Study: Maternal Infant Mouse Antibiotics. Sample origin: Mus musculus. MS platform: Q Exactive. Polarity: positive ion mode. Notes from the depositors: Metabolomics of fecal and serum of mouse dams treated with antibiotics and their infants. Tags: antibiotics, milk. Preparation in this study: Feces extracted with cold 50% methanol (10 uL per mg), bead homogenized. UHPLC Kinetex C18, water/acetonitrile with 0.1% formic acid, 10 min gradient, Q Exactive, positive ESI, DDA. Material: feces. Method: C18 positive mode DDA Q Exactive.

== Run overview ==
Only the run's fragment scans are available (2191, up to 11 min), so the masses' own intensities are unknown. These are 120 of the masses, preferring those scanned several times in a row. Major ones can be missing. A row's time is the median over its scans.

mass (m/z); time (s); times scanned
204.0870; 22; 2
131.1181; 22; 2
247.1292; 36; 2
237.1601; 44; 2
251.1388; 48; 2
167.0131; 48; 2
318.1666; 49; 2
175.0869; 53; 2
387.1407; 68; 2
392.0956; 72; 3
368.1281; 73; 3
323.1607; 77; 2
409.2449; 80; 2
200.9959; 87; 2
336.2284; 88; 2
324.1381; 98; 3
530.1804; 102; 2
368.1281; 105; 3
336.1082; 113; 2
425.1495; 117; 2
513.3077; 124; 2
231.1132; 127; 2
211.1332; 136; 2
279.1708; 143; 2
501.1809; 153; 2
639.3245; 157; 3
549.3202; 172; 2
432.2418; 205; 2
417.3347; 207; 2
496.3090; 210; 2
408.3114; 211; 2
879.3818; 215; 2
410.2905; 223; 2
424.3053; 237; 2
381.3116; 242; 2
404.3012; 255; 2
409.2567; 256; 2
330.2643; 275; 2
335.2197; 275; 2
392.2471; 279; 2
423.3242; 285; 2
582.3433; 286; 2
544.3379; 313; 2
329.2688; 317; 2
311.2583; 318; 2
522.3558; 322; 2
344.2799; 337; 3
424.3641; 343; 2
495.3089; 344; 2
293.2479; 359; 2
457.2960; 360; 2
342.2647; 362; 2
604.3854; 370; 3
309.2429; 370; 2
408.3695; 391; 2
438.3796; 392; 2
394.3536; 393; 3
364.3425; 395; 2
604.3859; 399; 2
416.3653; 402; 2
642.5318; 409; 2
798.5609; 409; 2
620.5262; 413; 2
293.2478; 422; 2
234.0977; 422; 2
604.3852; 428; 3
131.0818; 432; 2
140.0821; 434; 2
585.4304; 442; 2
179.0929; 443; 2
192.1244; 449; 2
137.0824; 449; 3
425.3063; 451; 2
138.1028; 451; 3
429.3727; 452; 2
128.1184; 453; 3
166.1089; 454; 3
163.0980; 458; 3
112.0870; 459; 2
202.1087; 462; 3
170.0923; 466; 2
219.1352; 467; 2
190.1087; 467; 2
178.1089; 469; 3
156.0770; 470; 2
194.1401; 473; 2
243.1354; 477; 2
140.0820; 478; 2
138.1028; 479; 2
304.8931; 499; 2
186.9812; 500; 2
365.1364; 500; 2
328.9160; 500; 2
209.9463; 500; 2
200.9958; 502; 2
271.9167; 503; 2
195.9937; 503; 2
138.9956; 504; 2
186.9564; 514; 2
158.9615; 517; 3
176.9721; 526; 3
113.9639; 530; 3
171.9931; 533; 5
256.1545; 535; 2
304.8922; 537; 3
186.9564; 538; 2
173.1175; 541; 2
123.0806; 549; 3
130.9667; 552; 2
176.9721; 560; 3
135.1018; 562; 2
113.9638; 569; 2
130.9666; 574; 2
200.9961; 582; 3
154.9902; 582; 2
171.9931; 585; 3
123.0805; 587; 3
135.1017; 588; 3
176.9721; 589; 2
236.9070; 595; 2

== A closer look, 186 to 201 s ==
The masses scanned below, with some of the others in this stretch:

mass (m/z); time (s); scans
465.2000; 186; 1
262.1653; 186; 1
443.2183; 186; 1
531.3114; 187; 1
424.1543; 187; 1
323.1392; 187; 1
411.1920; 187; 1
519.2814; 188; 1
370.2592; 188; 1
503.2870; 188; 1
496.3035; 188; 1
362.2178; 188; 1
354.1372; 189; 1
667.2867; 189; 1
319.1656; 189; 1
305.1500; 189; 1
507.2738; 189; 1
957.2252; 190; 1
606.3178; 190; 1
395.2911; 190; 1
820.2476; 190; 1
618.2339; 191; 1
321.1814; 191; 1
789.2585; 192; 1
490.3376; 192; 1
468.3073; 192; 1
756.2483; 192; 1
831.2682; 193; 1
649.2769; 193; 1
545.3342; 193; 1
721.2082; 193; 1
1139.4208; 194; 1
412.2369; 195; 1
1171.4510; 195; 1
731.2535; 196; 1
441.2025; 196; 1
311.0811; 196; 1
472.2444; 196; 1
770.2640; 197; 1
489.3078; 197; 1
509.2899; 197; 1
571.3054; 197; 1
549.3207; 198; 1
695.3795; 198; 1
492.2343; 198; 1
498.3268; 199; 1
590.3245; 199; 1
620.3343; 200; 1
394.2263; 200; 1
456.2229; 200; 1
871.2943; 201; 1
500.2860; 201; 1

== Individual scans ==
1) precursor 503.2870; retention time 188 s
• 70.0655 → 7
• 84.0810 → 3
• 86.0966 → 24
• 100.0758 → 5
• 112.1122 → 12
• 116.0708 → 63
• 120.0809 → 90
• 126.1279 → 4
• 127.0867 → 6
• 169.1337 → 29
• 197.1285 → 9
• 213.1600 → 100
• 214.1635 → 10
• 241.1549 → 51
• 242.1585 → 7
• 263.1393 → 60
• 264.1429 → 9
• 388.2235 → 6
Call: The ion is C26H39N4O6+.
Annotated peaks:
- 70.0655 C4H8N+
- 86.0966 C5H12N+
- 100.0758 C5H10NO+
- 112.1122 C7H14N+
- 116.0708 C5H10NO2+
- 120.0809 C8H10N+
- 127.0867 C6H11N2O+
- 169.1337 C9H17N2O+
- 197.1285 C10H17N2O2+
- 213.1600 C11H21N2O2+
- 241.1549 C12H21N2O3+
- 263.1393 C14H19N2O3+
- 388.2235 C21H30N3O4+ loss of C5H9NO2

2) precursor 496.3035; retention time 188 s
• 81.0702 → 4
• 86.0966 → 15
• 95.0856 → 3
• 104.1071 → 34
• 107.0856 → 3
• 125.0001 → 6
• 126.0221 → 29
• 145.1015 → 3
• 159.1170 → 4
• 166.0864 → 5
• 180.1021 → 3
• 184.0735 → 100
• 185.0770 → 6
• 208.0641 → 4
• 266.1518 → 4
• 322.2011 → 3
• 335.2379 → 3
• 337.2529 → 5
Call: Likely formula C23H46NO8P ([M+H]+, ion C23H47NO8P+).
Annotated peaks:
- 86.0966 C5H12N+
- 104.1071 C5H14NO+
- 125.0001 C2H6O4P+
- 159.1170 C12H15+
- 166.0864 C9H12NO2+
- 184.0735 C5H15NO4P+

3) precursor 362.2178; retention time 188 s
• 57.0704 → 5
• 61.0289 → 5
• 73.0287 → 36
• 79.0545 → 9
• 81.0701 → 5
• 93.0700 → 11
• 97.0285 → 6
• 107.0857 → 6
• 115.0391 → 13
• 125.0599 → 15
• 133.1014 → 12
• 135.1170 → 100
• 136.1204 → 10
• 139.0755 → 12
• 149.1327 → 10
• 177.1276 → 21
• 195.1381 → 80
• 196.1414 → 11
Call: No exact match. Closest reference: 2-[2-[(Z)-pent-2-enyl]-3-[3,4,5-trihydroxy-6-(hydroxymethyl)oxan-2-yl]oxycyclopentyl]acetic acid, CCC=CCC1C(CC(=O)O)CCC1OC1OC(CO)C(O)C(O)C1O ([M+NH4]+ 392.2279), shifted by -30.0106 (-CH2O). 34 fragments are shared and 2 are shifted. Formula C17H28O7, [M+NH4]+. The link is tentative.
Annotated peaks:
- 57.0704 C4H9+
- 61.0289 C2H5O2+
- 79.0545 C6H7+
- 81.0701 C6H9+
- 93.0700 C7H9+
- 97.0285 C5H5O2+
- 107.0857 C8H11+
- 115.0391 C5H7O3+
- 125.0599 C7H9O2+
- 133.1014 C10H13+
- 135.1170 C10H15+
- 139.0755 C8H11O2+
- 149.1327 C11H17+
- 177.1276 C12H17O+
- 195.1381 C12H19O2+ loss of C5H13NO5

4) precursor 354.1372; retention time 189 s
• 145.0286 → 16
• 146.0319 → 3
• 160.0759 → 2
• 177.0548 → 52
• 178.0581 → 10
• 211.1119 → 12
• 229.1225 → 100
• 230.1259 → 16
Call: Formula candidates: C17H24NO5S+, score 0.42.

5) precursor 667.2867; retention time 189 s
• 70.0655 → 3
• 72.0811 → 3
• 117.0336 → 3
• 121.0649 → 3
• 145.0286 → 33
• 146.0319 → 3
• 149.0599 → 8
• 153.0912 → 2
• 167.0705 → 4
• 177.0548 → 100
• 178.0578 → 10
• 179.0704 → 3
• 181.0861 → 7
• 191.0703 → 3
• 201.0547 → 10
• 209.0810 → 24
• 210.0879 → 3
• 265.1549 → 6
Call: Tentative composition C35H43N2O11+.
Annotated peaks:
- 145.0286 C9H5O2+
- 149.0599 C9H9O2+
- 167.0705 C9H11O3+
- 177.0548 C10H9O3+
- 181.0861 C10H13O3+
- 201.0547 C12H9O3+
- 209.0810 C11H13O4+
- 265.1549 C14H21N2O3+

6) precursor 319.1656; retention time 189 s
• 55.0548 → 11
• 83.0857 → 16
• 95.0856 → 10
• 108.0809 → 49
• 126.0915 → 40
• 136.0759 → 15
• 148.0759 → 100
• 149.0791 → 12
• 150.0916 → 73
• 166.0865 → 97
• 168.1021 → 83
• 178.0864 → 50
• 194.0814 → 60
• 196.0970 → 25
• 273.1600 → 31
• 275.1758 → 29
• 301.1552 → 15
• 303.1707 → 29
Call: Likely formula C17H22N2O4 ([M+H]+, ion C17H23N2O4+).
Annotated peaks:
- 55.0548 C4H7+
- 83.0857 C6H11+
- 95.0856 C7H11+
- 108.0809 C7H10N+
- 126.0915 C7H12NO+ loss of C10H11NO3
- 136.0759 C8H10NO+ loss of C9H13NO3
- 148.0759 C9H10NO+ loss of C8H13NO3
- 150.0916 C9H12NO+ loss of C8H11NO3
- 166.0865 C9H12NO2+ loss of C8H11NO2
- 168.1021 C9H14NO2+ loss of C8H9NO2
- 178.0864 C10H12NO2+ loss of C7H11NO2
- 194.0814 C10H12NO3+ loss of C7H11NO
- 196.0970 C10H14NO3+ loss of C7H9NO
- 273.1600 C16H21N2O2+ loss of CH2O2
- 275.1758 C16H23N2O2+ loss of CO2
- 301.1552 C17H21N2O3+ loss of H2O

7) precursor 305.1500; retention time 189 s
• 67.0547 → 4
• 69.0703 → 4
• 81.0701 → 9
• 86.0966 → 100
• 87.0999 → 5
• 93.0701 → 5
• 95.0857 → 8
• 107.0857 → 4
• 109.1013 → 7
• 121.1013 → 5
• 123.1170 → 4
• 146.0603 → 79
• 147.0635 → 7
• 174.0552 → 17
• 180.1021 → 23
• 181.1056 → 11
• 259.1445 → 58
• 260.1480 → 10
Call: Likely formula C16H20N2O4 ([M+H]+, ion C16H21N2O4+). Class: Carboxylic acids and derivatives.
Annotated peaks:
- 81.0701 C6H9+
- 86.0966 C5H12N+
- 93.0701 C7H9+
- 95.0857 C7H11+
- 107.0857 C8H11+ loss of C8H10N2O4
- 109.1013 C8H13+ loss of C8H8N2O4
- 121.1013 C9H13+ loss of C7H8N2O4
- 123.1170 C9H15+ loss of C7H6N2O4
- 146.0603 C9H8NO+ loss of C7H13NO3
- 174.0552 C10H8NO2+ loss of C6H13NO2
- 180.1021 C10H14NO2+ loss of C6H7NO2
- 259.1445 C15H19N2O2+ loss of CH2O2
Structure candidates for C16H20N2O4 [M+H]+, most likely first:
- CCC(C)C(NC(=O)CC1C(=O)Nc2ccccc21)C(=O)O (in silico), p=0.12
- something else, p=0.88

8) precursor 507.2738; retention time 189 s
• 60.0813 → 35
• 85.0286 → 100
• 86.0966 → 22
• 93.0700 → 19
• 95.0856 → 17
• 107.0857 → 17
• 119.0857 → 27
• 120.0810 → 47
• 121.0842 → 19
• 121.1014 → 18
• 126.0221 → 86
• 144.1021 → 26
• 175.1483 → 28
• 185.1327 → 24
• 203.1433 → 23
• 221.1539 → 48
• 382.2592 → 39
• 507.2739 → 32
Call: Tentative composition C23H43N2O8S+.
Annotated peaks:
- 60.0813 C3H10N+
- 85.0286 C4H5O2+
- 86.0966 C5H12N+
- 93.0700 C7H9+
- 95.0856 C7H11+
- 107.0857 C8H11+
- 119.0857 C9H11+
- 120.0810 C8H10N+
- 121.1014 C9H13+
- 126.0221 C2H8NO3S+
- 144.1021 C7H14NO2+
- 175.1483 C13H19+
- 185.1327 C14H17+
- 203.1433 C14H19O+
- 221.1539 C14H21O2+
- 382.2592 C21H36NO5+ loss of C2H7NO3S
- 507.2739 precursor

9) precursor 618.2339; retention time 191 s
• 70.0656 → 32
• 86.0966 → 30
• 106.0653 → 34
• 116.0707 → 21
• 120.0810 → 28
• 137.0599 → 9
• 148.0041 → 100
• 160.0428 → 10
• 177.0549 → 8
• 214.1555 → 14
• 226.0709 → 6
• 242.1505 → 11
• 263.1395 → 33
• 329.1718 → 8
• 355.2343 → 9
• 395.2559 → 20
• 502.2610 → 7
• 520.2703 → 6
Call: By mass alone: 137.0599 C8H9O2+, 120.0810 C8H10N+, 116.0707 C5H10NO2+, 106.0653 C7H8N+, 86.0966 C5H12N+, 70.0656 C4H8N+. Possible markers: 120.0810 (phenylalanine immonium), 86.0966 (leucine or isoleucine immonium), 70.0656 (proline immonium).

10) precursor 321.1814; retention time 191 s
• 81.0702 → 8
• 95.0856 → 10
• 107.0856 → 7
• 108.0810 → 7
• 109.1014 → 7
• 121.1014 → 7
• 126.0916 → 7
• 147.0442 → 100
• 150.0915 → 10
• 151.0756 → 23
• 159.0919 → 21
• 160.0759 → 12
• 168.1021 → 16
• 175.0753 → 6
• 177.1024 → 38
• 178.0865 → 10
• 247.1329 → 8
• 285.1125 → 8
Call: Likely formula C17H24N2O4 ([M+H]+, ion C17H25N2O4+).
Annotated peaks:
- 81.0702 C6H9+
- 95.0856 C7H11+
- 107.0856 C8H11+
- 108.0810 C7H10N+
- 109.1014 C8H13+
- 121.1014 C9H13+
- 126.0916 C7H12NO+ loss of C10H13NO3
- 147.0442 C9H7O2+ loss of C8H18N2O2
- 150.0915 C9H12NO+ loss of C8H13NO3
- 151.0756 C9H11O2+ loss of C8H14N2O2
- 159.0919 C10H11N2+ loss of C7H14O4
- 160.0759 C10H10NO+ loss of C7H15NO3
- 168.1021 C9H14NO2+ loss of C8H11NO2
- 175.0753 C11H11O2+ loss of C6H14N2O2
- 177.1024 C10H13N2O+ loss of C7H12O3
- 178.0865 C10H12NO2+ loss of C7H13NO2
- 247.1329 C15H19O3+ loss of C2H6N2O

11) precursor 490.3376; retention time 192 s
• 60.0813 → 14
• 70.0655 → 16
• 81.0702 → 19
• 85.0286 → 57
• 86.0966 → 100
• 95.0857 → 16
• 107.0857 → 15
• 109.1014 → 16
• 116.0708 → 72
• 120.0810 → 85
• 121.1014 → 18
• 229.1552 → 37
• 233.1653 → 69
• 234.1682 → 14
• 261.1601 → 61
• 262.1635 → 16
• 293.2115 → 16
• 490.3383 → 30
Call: A weak lead: CAR 18:1;O4, C25H47NO8, [M+H]+.
Annotated peaks:
- 60.0813 C3H10N+
- 70.0655 C4H8N+
- 81.0702 C6H9+
- 85.0286 C4H5O2+
- 86.0966 C5H12N+
- 95.0857 C7H11+
- 107.0857 C8H11+
- 109.1014 C8H13+
- 116.0708 C5H10NO2+
- 120.0810 C8H10N+
- 121.1014 C9H13+
- 490.3383 precursor

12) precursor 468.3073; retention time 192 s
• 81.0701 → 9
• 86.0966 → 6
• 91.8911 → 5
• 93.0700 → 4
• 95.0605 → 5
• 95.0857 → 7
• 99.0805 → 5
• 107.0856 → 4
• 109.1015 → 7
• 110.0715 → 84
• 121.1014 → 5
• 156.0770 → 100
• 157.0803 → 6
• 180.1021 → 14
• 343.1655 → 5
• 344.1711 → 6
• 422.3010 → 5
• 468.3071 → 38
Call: Likely formula C24H41N3O6 ([M+H]+, ion C24H42N3O6+). Class: Carboxylic acids and derivatives. A better scan would help confirm this.
Annotated peaks:
- 81.0701 C6H9+
- 86.0966 C5H12N+
- 93.0700 C7H9+
- 95.0605 C5H7N2+
- 95.0857 C7H11+
- 99.0805 C6H11O+
- 107.0856 C8H11+
- 109.1015 C8H13+
- 110.0715 C5H8N3+
- 121.1014 C9H13+
- 156.0770 C6H10N3O2+
- 180.1021 C10H14NO2+
- 422.3010 C23H40N3O4+ loss of CH2O2
- 468.3071 precursor

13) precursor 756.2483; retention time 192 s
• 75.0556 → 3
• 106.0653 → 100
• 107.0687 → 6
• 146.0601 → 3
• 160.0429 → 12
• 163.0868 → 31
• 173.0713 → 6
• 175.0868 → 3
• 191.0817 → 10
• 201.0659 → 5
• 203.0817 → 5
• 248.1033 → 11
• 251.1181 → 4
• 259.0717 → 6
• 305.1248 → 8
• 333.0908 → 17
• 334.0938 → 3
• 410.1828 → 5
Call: Likely formula C34H41N7O9S2 ([M+H]+, ion C34H42N7O9S2+).
Annotated peaks:
- 106.0653 C7H8N+
- 160.0429 C6H10NO2S+
- 163.0868 C9H11N2O+
- 173.0713 C10H9N2O+
- 191.0817 C10H11N2O2+
- 203.0817 C11H11N2O2+
- 248.1033 C12H14N3O3+

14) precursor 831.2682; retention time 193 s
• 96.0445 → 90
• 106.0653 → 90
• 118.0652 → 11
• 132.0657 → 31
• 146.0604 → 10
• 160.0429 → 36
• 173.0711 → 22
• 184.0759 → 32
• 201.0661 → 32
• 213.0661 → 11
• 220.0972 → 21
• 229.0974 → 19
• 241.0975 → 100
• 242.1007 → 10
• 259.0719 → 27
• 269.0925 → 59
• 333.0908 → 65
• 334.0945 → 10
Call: By mass alone: 132.0657 C5H10NO3+, 118.0652 C8H8N+, 106.0653 C7H8N+, 96.0445 C5H6NO+.

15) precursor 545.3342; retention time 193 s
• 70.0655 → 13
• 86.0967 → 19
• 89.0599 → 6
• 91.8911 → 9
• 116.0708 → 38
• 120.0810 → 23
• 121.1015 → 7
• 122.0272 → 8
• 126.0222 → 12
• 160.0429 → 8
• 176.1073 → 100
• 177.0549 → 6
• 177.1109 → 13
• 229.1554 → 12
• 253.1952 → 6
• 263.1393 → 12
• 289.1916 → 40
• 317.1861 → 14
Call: Likely formula C29H44N4O6 ([M+H]+, ion C29H45N4O6+).
Annotated peaks:
- 70.0655 C4H8N+
- 86.0967 C5H12N+
- 116.0708 C5H10NO2+
- 120.0810 C8H10N+
- 121.1015 C9H13+
- 176.1073 C11H14NO+
- 177.0549 C10H9O3+
- 229.1554 C11H21N2O3+
- 253.1952 C19H25+
- 263.1393 C14H19N2O3+
- 289.1916 C17H25N2O2+
- 317.1861 C18H25N2O3+

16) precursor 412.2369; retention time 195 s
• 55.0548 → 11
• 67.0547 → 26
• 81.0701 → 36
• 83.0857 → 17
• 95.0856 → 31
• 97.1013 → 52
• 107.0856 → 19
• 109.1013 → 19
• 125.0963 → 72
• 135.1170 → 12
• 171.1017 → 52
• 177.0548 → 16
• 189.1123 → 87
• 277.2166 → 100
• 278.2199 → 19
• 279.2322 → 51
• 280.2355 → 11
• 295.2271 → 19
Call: Tentative composition C18H38NO7S+.
Annotated peaks:
- 55.0548 C4H7+
- 67.0547 C5H7+
- 81.0701 C6H9+
- 83.0857 C6H11+
- 95.0856 C7H11+
- 97.1013 C7H13+
- 107.0856 C8H11+
- 109.1013 C8H13+
- 125.0963 C8H13O+
- 135.1170 C10H15+
- 171.1017 C9H15O3+
- 177.0548 C10H9O3+
- 189.1123 C9H17O4+

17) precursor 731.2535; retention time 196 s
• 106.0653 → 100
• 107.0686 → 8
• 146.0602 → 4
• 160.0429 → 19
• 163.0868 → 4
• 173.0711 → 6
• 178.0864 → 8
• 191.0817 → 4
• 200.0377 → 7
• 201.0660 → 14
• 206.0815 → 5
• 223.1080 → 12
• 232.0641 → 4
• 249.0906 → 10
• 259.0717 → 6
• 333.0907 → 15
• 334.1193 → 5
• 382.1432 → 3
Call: The ion is C33H43N6O9S2+.
Annotated peaks:
- 106.0653 C7H8N+
- 160.0429 C6H10NO2S+
- 173.0711 C10H9N2O+
- 178.0864 C10H12NO2+
- 191.0817 C10H11N2O2+
- 200.0377 C8H10NO3S+
- 206.0815 C11H12NO3+
- 223.1080 C11H15N2O3+

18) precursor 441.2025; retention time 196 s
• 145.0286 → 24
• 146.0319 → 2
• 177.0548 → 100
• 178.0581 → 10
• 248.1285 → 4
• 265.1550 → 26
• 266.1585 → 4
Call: C24H28N2O6, seen as [M+H]+. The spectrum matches Diferuloyl putrescine, COc1cc(C=CC(=O)NCCCCNC(=O)C=Cc2ccc(O)c(OC)c2)ccc1O (MSI level 2).
Annotated peaks:
- 145.0286 C9H5O2+
- 177.0548 C10H9O3+ feruloyl acylium
- 248.1285 C14H18NO3+ loss of C10H11NO3
- 265.1550 C14H21N2O3+ loss of C10H8O3

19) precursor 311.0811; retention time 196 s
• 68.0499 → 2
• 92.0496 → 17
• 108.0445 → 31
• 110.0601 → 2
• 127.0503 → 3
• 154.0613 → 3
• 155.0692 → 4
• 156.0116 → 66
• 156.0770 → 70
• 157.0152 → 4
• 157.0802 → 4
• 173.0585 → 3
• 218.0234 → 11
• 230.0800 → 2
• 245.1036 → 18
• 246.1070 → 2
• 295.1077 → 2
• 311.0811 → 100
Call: Sulfadimethoxine, C12H14N4O4S, [M+H]+, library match (level 2). SMILES COc1cc(NS(=O)(=O)c2ccc(N)cc2)nc(OC)n1 Alternative with the same formula: Sulfadoxine (COc1ncnc(NS(=O)(=O)c2ccc(N)cc2)c1OC).
Annotated peaks:
- 92.0496 C6H6N+
- 108.0445 C6H6NO+
- 110.0601 C6H8NO+
- 127.0503 C5H7N2O2+ loss of C7H8N2O2S
- 154.0613 C6H8N3O2+ loss of C6H7NO2S
- 156.0116 C6H6NO2S+ loss of C6H9N3O2
- 156.0770 C6H10N3O2+ loss of C6H5NO2S
- 218.0234 C6H8N3O4S+ loss of C6H7N
- 245.1036 C12H13N4O2+ loss of H2O2S
- 311.0811 precursor

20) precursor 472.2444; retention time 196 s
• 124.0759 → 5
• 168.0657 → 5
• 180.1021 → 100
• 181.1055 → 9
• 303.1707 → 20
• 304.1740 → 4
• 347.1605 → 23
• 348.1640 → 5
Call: Tentative composition C25H34N3O6+. Another ion of the same compound would help confirm this.
Annotated peaks:
- 124.0759 C7H10NO+
- 168.0657 C8H10NO3+
- 180.1021 C10H14NO2+
- 303.1707 C17H23N2O3+ loss of C8H11NO3
- 347.1605 C18H23N2O5+ loss of C7H11NO

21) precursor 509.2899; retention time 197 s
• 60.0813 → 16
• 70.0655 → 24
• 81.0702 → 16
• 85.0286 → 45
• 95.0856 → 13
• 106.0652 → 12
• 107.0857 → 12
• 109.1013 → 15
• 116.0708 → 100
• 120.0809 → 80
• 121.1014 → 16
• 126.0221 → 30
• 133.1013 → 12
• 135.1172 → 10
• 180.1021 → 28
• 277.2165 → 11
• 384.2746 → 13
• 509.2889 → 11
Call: Likely formula C23H44N2O8S ([M+H]+, ion C23H45N2O8S+). A better scan would help confirm this.
Annotated peaks:
- 60.0813 C3H10N+
- 70.0655 C4H8N+
- 81.0702 C6H9+
- 85.0286 C4H5O2+
- 95.0856 C7H11+
- 106.0652 C7H8N+
- 107.0857 C8H11+
- 109.1013 C8H13+
- 116.0708 C5H10NO2+
- 120.0809 C8H10N+
- 121.1014 C9H13+
- 126.0221 C2H8NO3S+
- 133.1013 C10H13+
- 135.1172 C10H15+
- 180.1021 C10H14NO2+
- 277.2165 C18H29O2+
- 384.2746 C21H38NO5+ loss of C2H7NO3S
- 509.2889 precursor
Structure candidates for C23H44N2O8S [M+H]+, most likely first:
- C[N+](C)(C)CC(CC(=O)[O-])OC(=O)CCCCCCCCCCCCC(=O)NCCS(=O)(=O)O (in silico), p=0.12
- something else, p=0.88

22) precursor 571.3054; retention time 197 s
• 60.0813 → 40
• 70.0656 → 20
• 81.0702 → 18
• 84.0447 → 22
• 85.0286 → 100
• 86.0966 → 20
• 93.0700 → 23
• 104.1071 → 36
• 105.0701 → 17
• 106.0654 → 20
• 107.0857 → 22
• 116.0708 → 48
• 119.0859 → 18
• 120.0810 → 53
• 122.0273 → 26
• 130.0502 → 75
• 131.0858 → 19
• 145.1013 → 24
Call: Tentative composition C26H48N2NaO8S+. Another ion of the same compound would help confirm this.
Annotated peaks:
- 60.0813 C3H10N+
- 70.0656 C4H8N+
- 81.0702 C6H9+
- 84.0447 C4H6NO+
- 85.0286 C4H5O2+
- 86.0966 C5H12N+
- 93.0700 C7H9+
- 104.1071 C5H14NO+
- 105.0701 C8H9+
- 106.0654 C7H8N+
- 107.0857 C8H11+
- 116.0708 C5H10NO2+
- 119.0859 C9H11+
- 120.0810 C8H10N+
- 122.0273 C3H8NO2S+
- 130.0502 C5H8NO3+
- 131.0858 C10H11+
- 145.1013 C11H13+

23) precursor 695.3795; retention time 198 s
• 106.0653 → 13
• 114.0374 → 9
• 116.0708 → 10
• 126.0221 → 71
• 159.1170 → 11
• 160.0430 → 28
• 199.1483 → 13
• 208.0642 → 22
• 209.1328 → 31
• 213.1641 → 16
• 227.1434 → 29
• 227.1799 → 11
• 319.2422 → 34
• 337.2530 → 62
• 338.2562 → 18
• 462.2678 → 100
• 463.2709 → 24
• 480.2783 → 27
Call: The ion is C32H59N2O12S+.
Annotated peaks:
- 106.0653 C7H8N+
- 114.0374 C5H8NS+
- 116.0708 C5H10NO2+
- 126.0221 C2H8NO3S+
- 159.1170 C12H15+
- 160.0430 C6H10NO2S+
- 199.1483 C15H19+
- 208.0642 C7H14NO4S+
- 213.1641 C16H21+
- 227.1434 C16H19O+
- 227.1799 C17H23+

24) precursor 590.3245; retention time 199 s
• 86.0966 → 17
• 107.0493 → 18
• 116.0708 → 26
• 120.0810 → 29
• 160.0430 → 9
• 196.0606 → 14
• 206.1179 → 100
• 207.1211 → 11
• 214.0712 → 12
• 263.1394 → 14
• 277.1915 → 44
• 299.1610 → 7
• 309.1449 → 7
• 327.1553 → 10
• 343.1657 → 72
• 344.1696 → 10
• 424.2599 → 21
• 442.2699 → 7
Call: By mass alone: 120.0810 C8H10N+, 116.0708 C5H10NO2+, 107.0493 C7H7O+, 86.0966 C5H12N+. Possible markers: 120.0810 (phenylalanine immonium), 86.0966 (leucine or isoleucine immonium).

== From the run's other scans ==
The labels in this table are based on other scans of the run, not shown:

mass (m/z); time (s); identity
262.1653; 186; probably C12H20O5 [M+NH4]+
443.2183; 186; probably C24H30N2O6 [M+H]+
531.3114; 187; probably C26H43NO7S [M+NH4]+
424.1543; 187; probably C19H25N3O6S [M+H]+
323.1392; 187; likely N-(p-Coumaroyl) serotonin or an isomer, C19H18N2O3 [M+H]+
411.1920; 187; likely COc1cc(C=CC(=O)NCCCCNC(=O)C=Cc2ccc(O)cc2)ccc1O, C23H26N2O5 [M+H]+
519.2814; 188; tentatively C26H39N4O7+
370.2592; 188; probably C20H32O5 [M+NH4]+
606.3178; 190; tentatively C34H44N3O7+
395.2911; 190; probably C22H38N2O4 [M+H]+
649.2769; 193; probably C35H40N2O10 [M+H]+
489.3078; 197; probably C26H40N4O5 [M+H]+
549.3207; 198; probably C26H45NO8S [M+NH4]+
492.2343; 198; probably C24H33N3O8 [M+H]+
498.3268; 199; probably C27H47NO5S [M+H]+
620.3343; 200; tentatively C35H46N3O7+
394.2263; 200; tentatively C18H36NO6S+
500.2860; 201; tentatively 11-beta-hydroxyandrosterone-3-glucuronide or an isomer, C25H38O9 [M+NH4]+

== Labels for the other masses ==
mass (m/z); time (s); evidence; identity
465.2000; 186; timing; probably [M+Na]+ of the molecule that gives 443.2183 (C24H30N2O6)
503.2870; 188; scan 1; C26H39N4O6+
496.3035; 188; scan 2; probably C23H46NO8P [M+H]+
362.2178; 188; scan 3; probably C17H28O7 [M+NH4]+
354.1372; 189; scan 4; not assigned
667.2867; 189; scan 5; tentatively C35H43N2O11+
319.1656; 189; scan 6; probably C17H22N2O4 [M+H]+
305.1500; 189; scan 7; probably C16H20N2O4 [M+H]+
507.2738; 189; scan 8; tentatively C23H43N2O8S+
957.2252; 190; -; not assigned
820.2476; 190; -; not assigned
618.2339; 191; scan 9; not assigned
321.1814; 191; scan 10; probably C17H24N2O4 [M+H]+
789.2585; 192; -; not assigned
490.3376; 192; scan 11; tentatively CAR 18:1;O4, C25H47NO8 [M+H]+
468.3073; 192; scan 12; probably C24H41N3O6 [M+H]+
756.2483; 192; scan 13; probably C34H41N7O9S2 [M+H]+
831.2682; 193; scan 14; not assigned
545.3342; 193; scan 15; probably C29H44N4O6 [M+H]+
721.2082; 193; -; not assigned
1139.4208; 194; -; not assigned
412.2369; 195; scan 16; tentatively C18H38NO7S+
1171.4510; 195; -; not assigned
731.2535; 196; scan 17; C33H43N6O9S2+
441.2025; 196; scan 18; putatively Diferuloyl putrescine, C24H28N2O6 [M+H]+
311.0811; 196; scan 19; putatively Sulfadimethoxine or an isomer, C12H14N4O4S [M+H]+, often an added standard
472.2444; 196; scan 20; tentatively C25H34N3O6+
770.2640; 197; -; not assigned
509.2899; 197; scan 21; probably C23H44N2O8S [M+H]+
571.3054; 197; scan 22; tentatively C26H48N2NaO8S+
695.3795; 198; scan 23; C32H59N2O12S+
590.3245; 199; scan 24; not assigned
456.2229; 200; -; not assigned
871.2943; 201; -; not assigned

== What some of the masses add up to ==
- At 186 s, 2 masses probably come from one molecule, C24H30N2O6: 443.2183 [M+H]+ and 465.2000 [M+Na]+.